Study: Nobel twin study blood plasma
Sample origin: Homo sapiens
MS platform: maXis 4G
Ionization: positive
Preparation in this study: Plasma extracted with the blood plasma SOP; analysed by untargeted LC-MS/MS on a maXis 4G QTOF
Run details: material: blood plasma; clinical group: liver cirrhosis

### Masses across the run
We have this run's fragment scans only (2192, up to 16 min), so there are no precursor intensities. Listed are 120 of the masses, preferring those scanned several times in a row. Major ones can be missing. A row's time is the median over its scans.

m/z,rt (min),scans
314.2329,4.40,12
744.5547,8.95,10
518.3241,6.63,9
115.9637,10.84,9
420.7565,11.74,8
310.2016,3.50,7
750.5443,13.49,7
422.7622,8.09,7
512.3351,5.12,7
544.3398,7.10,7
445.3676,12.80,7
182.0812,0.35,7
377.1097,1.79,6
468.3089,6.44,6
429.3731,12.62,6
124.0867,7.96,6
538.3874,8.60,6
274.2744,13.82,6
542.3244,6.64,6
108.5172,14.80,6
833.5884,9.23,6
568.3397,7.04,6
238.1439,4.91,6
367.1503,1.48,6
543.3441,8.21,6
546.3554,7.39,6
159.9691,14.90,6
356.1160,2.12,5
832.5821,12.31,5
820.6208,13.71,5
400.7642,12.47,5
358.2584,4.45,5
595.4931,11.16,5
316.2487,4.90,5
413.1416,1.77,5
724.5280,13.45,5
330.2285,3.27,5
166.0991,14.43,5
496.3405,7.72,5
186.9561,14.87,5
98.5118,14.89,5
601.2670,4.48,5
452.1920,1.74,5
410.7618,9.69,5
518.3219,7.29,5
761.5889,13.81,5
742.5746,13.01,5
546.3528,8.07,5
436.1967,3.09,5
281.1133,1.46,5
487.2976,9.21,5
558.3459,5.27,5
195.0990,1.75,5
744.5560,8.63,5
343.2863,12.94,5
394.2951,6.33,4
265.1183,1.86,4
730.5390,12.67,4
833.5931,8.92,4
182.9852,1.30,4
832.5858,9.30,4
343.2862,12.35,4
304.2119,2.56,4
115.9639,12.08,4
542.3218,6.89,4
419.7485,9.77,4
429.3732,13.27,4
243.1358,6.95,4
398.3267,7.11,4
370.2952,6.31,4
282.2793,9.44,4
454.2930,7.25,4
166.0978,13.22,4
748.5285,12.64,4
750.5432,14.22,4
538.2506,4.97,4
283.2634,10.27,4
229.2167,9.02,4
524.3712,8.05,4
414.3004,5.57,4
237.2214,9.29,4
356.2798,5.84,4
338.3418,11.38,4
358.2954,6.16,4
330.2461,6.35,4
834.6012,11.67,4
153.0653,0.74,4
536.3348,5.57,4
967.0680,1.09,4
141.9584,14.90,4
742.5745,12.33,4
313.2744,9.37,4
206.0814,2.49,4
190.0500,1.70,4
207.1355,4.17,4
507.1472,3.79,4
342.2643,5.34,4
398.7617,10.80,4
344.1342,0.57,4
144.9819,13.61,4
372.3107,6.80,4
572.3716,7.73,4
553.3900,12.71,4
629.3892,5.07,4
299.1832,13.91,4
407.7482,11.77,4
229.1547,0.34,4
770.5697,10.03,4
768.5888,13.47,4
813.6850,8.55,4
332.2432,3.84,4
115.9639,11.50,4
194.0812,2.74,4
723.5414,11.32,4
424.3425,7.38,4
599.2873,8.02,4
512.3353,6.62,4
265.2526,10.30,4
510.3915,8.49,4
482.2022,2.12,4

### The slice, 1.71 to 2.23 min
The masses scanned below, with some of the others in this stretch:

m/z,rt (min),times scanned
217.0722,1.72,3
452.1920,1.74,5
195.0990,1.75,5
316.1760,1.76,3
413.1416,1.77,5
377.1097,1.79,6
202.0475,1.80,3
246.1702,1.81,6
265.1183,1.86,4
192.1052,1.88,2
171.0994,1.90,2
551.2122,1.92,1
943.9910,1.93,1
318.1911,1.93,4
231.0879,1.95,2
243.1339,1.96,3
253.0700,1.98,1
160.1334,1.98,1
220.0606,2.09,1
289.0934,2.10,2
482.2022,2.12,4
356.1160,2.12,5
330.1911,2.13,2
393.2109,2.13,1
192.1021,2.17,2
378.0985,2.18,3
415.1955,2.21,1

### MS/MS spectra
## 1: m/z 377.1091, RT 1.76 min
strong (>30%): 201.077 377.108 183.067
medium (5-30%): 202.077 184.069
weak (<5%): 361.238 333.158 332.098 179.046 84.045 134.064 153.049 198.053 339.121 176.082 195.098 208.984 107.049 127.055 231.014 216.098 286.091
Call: C16H17N4O7+; most likely C16H16N4O7 as [M+H]+. No structure assigned. Confidence 0.79.
Structure candidates for C16H16N4O7 [M+H]+, most likely first: O=C(O)C1OC(OCc2nnc3c4ccccc4cnn23)C(O)C(O)C1O (in silico) (21%); not listed (79%)
Peak assignments: 183.067 C10H7N4+; 201.077 C10H9N4O+; 377.108 C16H17N4O7+ precursor

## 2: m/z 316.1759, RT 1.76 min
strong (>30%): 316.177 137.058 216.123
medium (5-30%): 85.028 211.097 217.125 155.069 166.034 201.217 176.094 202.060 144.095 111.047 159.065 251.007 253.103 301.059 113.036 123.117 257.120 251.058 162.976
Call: Best ion formula, uncertain: C15H26NO6+. Another ion of the same compound would help confirm this.

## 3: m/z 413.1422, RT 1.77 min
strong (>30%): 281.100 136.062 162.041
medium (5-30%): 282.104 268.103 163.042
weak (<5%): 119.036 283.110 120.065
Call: Level 3: C15H20N6O8 | [M+H]+ | N6-Threonylcarbamoyladenosine or isomer | CC(O)C(NC(=O)Nc1ncnc2c1ncn2C1OC(CO)C(O)C1O)C(=O)O. Compound class: Nucleosides, nucleotides, and analogues > Purine nucleosides.
Peak assignments: 120.065 C4H10NO3+; 136.062 C5H6N5+; 162.041 C6H4N5O+

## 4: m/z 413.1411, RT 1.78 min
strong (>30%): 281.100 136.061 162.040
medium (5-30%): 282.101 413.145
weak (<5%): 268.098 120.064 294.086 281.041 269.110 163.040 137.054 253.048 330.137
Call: [M+H]+ of C15H20N6O8. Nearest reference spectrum N6-Threonylcarbamoyladenosine, CC(O)C(NC(=O)Nc1ncnc2c1ncn2C1OC(CO)C(O)C1O)C(=O)O; the fit is partial, so an isomer is as likely. Belongs to Nucleosides, nucleotides, and analogues > Purine nucleosides.
Peak assignments: 136.061 C5H6N5+; 281.100 C10H13N6O4+; 413.145 C15H21N6O8+ precursor

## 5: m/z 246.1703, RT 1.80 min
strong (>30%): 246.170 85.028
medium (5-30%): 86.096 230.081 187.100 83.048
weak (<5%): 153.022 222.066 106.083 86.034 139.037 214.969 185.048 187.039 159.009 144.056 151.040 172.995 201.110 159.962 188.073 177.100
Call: Composition C12H24NO4+; not identified further. Confidence 0.98.
Peak assignments: 83.048 C5H7O+; 85.028 C4H5O2+; 86.096 C5H12N+; 246.170 C12H24NO4+ precursor

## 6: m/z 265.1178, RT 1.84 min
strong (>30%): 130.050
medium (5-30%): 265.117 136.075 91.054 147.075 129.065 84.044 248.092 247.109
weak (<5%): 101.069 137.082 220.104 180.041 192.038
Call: [M+H]+ of Phenylacetylglutamine (C13H16N2O4); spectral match. c1ccc(CC(O)=NC(CCC(=N)O)C(=O)O)cc1. Class: Organic acids and derivatives > Carboxylic acids and derivatives.
Peak assignments: 84.044 C4H6NO+; 91.054 C7H7+ benzyl/tropylium; 129.065 C5H9N2O2+; 130.050 C5H8NO3+; 136.075 C8H10NO+; 248.092 C13H14NO4+ (NH3 lost); 265.117 C13H17N2O4+ precursor

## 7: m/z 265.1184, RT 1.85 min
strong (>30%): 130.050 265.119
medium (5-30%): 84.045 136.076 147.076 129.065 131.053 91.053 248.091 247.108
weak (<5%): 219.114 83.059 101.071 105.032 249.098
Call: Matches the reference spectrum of Phenylacetylglutamine. Formula C13H16N2O4, ion [M+H]+, structure c1ccccc1CC(O)=NC(CCC(=N)O)C(=O)O. Compound class: Carboxylic acids and derivatives.
Peak assignments: 84.045 C4H6NO+; 91.053 C7H7+ benzyl/tropylium; 101.071 C4H9N2O+; 129.065 C5H9N2O2+; 130.050 C5H8NO3+; 136.076 C8H10NO+; 147.076 C5H11N2O3+; 247.108 C13H15N2O3+ (H2O lost); 248.091 C13H14NO4+ (NH3 lost); 265.119 C13H17N2O4+ precursor

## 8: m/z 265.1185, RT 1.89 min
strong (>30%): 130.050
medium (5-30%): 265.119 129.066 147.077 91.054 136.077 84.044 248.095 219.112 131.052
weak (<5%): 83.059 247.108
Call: Neutral formula C13H16N2O4 ([M+H]+); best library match Phenylacetylglutamine, SMILES N=C(O)CCC(N=C(O)Cc1ccccc1)C(=O)O. A positional isomer or stereoisomer could give the same spectrum. Belongs to Organic acids and derivatives / Carboxylic acids and derivatives.
Peak assignments: 84.044 C4H6NO+; 91.054 C7H7+ benzyl/tropylium; 129.066 C5H9N2O2+; 130.050 C5H8NO3+; 147.077 C5H11N2O3+; 247.108 C13H15N2O3+ (H2O lost); 265.119 C13H17N2O4+ precursor

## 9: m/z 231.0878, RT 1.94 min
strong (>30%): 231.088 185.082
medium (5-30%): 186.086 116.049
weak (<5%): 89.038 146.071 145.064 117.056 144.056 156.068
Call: [M+H]+ of C11H10N4O2; a weak lead is Hydralazine pyruvate hydrazone, CC(=NNc1nncc2ccccc12)C(=O)O or something close to it. Confidence 0.52.
Structure candidates for C11H10N4O2 [M+H]+, most likely first: Hydralazine pyruvate hydrazone, CC(=NNc1nncc2ccccc12)C(=O)O (35%); not listed (65%)
Peak assignments: 89.038 C7H5+; 116.049 C8H6N+; 146.071 C8H8N3+ (C3H3NO2 lost); 185.082 C10H9N4+ (CH2O2 lost); 231.088 C11H11N4O2+ precursor

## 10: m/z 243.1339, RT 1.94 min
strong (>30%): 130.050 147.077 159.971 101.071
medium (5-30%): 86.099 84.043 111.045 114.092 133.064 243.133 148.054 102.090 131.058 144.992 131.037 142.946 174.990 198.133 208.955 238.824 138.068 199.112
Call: C11H19N2O4+; most likely C11H18N2O4 as [M+H]+. No structure assigned.

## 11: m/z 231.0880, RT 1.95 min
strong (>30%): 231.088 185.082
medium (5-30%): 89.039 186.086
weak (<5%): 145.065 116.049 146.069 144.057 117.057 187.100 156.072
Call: [M+H]+ of C11H10N4O2; a weak lead is Hydralazine pyruvate hydrazone, CC(=NNc1nncc2ccccc12)C(=O)O or something close to it. Confidence 0.52.
Structure candidates for C11H10N4O2 [M+H]+, most likely first: Hydralazine pyruvate hydrazone, CC(=NNc1nncc2ccccc12)C(=O)O (35%); not listed (65%)
Peak assignments: 89.039 C7H5+; 116.049 C8H6N+; 185.082 C10H9N4+ (CH2O2 lost); 231.088 C11H11N4O2+ precursor

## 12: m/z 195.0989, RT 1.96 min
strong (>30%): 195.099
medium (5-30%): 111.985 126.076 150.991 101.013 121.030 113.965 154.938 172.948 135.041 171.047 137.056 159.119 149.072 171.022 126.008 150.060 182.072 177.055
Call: Best ion formula, uncertain: C9H16NaO3+. This scan alone may not settle the call.

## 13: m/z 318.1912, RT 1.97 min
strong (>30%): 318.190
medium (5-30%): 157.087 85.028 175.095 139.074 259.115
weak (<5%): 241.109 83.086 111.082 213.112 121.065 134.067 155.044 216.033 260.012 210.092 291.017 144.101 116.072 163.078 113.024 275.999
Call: CAR 8:1;O2, C15H27NO6, [M+H]+; acylcarnitine by its class-specific fragments. The places of the oxygens and of any double bond are not determined.
Peak assignments: 83.086 C6H11+; 85.028 C4H5O2+; 121.065 C8H9O+; 139.074 C8H11O2+; 144.101 C7H14NO2+; 157.087 C8H13O3+; 213.112 C11H17O4+; 318.190 C15H28NO6+ precursor

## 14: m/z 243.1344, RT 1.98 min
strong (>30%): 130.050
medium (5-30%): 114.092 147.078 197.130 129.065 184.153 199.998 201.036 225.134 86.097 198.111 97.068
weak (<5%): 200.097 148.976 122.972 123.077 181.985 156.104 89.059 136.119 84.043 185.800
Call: C11H19N2O4+; most likely C11H18N2O4 as [M+H]+. No structure assigned. Confidence 0.81. Likely class: Carboxylic acids and derivatives.
Peak assignments: 84.043 C4H6NO+; 86.097 C5H12N+; 114.092 C6H12NO+; 123.077 C3H11N2O3+; 129.065 C5H9N2O2+; 130.050 C5H8NO3+

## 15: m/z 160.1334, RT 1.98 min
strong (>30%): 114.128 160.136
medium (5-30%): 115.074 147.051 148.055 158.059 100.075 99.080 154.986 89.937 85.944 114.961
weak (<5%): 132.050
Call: Composition C8H18NO2+; not identified further. Confidence 0.97.
Peak assignments: 99.080 C6H11O+ (C2H7NO lost); 100.075 C5H10NO+ (C3H8O lost); 114.128 C7H16N+ (CH2O2 lost)

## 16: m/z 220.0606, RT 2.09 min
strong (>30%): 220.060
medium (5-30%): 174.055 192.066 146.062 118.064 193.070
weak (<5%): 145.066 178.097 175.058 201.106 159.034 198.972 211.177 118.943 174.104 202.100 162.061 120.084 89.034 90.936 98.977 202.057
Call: Composition C11H10NO4+; not identified further. Confidence 0.93.
Peak assignments: 118.064 C8H8N+; 174.055 C10H8NO2+ (CH2O2 lost); 192.066 C10H10NO3+ (CO lost); 220.060 C11H10NO4+ precursor

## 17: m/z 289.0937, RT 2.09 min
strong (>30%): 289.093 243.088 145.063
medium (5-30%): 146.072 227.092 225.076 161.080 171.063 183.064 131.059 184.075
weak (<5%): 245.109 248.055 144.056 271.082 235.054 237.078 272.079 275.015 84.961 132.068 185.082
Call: Best ion formula, uncertain: C13H13N4O4+. Confidence 0.56.
Structure candidates for C13H12N4O4 [M+H]+, most likely first: 2-(phthalazin-1-ylhydrazinylidene)pentanedioic acid, O=C(O)CCC(=NNc1nncc2ccccc12)C(=O)O (32%); 2-(2-quinazolin-4-ylhydrazinyl)pent-2-enedioic acid, O=C(O)CC=C(NNc1ncnc2ccccc12)C(=O)O (3%); not listed (65%)
Peak assignments: 144.056 C8H6N3+; 145.063 C8H7N3+•; 146.072 C8H8N3+; 171.063 C6H9N3O3+•; 183.064 C9H11O4+; 184.075 C12H10NO+; 185.082 C10H9N4+; 227.092 C12H11N4O+ (CH2O3 lost); 243.088 C12H11N4O2+ (CH2O2 lost); 271.082 C13H11N4O3+ (H2O lost); 289.093 C13H13N4O4+ precursor

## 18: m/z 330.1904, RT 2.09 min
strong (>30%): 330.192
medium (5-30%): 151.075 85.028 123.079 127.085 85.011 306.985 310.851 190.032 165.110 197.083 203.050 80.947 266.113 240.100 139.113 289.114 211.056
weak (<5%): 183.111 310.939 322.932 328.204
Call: Best ion formula, uncertain: C16H28NO6+.

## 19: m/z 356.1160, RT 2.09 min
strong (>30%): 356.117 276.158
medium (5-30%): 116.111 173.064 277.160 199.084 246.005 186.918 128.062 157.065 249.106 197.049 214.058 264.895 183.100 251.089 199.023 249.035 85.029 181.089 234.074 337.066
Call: Best ion formula, uncertain: C16H22NO6S+.

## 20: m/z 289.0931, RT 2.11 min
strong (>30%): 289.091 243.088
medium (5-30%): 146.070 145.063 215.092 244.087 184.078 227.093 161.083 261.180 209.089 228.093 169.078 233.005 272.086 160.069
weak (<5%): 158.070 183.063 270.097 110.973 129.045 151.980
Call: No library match. No formula scored well. Neutral losses: CH2O2 to 243.088, C2H2O3 to 215.092. Fragments with one fitting formula: 129.045 C8H5N2+.

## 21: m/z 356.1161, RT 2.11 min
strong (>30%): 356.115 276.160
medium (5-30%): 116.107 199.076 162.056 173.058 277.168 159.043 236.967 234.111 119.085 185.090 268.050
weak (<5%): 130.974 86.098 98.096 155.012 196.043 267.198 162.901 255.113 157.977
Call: [M+H]+ of C16H21NO6S, probably 4-Hydroxypropanolol-sulfate, CC(C)NCC(O)COc1ccc(OS(=O)(=O)O)c2ccccc12. Confidence 0.83.
Structure candidates for C16H21NO6S [M+H]+, most likely first: 4-Hydroxypropanolol-sulfate, CC(C)NCC(O)COc1ccc(OS(=O)(=O)O)c2ccccc12 (83%); not listed (17%)
Peak assignments: 98.096 C6H12N+; 116.107 C6H14NO+; 119.085 C9H11+; 162.056 C9H8NO2+; 196.043 C9H10NO2S+; 276.160 C16H22NO3+ (SO3 lost); 356.115 C16H22NO6S+ precursor

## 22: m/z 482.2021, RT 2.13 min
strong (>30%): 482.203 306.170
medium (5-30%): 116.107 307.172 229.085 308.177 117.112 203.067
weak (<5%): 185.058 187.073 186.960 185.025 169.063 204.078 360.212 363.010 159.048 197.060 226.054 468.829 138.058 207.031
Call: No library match. No formula scored well. Neutral losses: C6H8O6 to 306.170. Fragments with one fitting formula: 116.107 C6H14NO+.

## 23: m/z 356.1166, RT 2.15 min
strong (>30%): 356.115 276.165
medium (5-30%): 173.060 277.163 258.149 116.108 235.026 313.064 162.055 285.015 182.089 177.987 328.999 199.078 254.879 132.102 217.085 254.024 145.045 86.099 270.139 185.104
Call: Best ion formula, uncertain: C16H22NO6S+.

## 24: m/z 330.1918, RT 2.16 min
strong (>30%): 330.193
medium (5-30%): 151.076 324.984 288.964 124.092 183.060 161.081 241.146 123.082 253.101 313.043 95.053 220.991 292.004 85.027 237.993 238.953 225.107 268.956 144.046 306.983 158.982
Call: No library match. No formula scored well. Fragments with one fitting formula: 151.076 C9H11O2+.

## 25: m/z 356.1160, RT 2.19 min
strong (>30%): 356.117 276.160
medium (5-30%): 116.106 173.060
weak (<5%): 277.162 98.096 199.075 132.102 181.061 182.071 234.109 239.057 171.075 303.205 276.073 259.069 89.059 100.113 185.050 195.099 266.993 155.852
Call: [M+H]+ of C16H21NO6S, probably 4-Hydroxypropanolol-sulfate, CC(C)NCC(O)COc1ccc(OS(=O)(=O)O)c2ccccc12. Confidence 0.85.
Structure candidates for C16H21NO6S [M+H]+, most likely first: 4-Hydroxypropanolol-sulfate, CC(C)NCC(O)COc1ccc(OS(=O)(=O)O)c2ccccc12 (85%); not listed (15%)
Peak assignments: 98.096 C6H12N+; 116.106 C6H14NO+; 132.102 C6H14NO2+; 173.060 C11H9O2+; 199.075 C13H11O2+; 276.160 C16H22NO3+ (SO3 lost); 356.117 C16H22NO6S+ precursor

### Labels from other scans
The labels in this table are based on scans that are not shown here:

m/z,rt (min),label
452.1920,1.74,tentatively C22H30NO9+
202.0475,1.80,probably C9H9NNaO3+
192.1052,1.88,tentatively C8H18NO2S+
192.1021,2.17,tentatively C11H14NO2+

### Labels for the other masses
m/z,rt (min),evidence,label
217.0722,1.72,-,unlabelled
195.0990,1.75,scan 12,tentatively C9H16NaO3+
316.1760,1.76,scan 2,tentatively C15H26NO6+
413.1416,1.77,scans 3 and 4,"tentatively N6-Threonylcarbamoyladenosine or an isomer, C15H20N6O8 [M+H]+"
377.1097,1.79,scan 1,probably C16H16N4O7 [M+H]+
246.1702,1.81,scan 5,C12H24NO4+
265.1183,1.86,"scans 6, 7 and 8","putatively Phenylacetylglutamine, C13H16N2O4 [M+H]+"
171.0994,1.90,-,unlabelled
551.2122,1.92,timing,probably [2M+Na]+ of the molecule that gives 265.1183 (putatively Phenylacetylglutamine)
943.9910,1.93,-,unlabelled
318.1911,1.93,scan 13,"CAR 8:1;O2, C15H27NO6 [M+H]+"
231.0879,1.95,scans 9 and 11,"tentatively Hydralazine pyruvate hydrazone or an isomer, C11H10N4O2 [M+H]+"
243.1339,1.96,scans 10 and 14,probably C11H18N2O4 [M+H]+
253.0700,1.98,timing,probably [M+Na]+ of the molecule that gives 231.0879 (tentatively Hydralazine pyruvate hydrazone or an isomer)
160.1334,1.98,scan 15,C8H18NO2+
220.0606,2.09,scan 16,C11H10NO4+
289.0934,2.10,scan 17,tentatively C13H13N4O4+
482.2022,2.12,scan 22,unlabelled
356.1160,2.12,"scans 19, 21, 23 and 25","likely 4-Hydroxypropanolol-sulfate, C16H21NO6S [M+H]+"
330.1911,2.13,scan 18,tentatively C16H28NO6+
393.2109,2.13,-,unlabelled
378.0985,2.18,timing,probably [M+Na]+ of the molecule that gives 356.1160 (likely 4-Hydroxypropanolol-sulfate)
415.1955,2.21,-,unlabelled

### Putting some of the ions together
- At 1.86 min, 2 masses probably come from one molecule, putatively Phenylacetylglutamine (C13H16N2O4): 265.1183 [M+H]+ and 551.2122 [2M+Na]+.
- At 1.95 min, 2 masses probably come from one molecule, tentatively Hydralazine pyruvate hydrazone or an isomer (C11H10N4O2): 231.0879 [M+H]+ and 253.0700 [M+Na]+.
- At 2.12 min, 2 masses probably come from one molecule, likely 4-Hydroxypropanolol-sulfate (C16H21NO6S): 356.1160 [M+H]+ and 378.0985 [M+Na]+.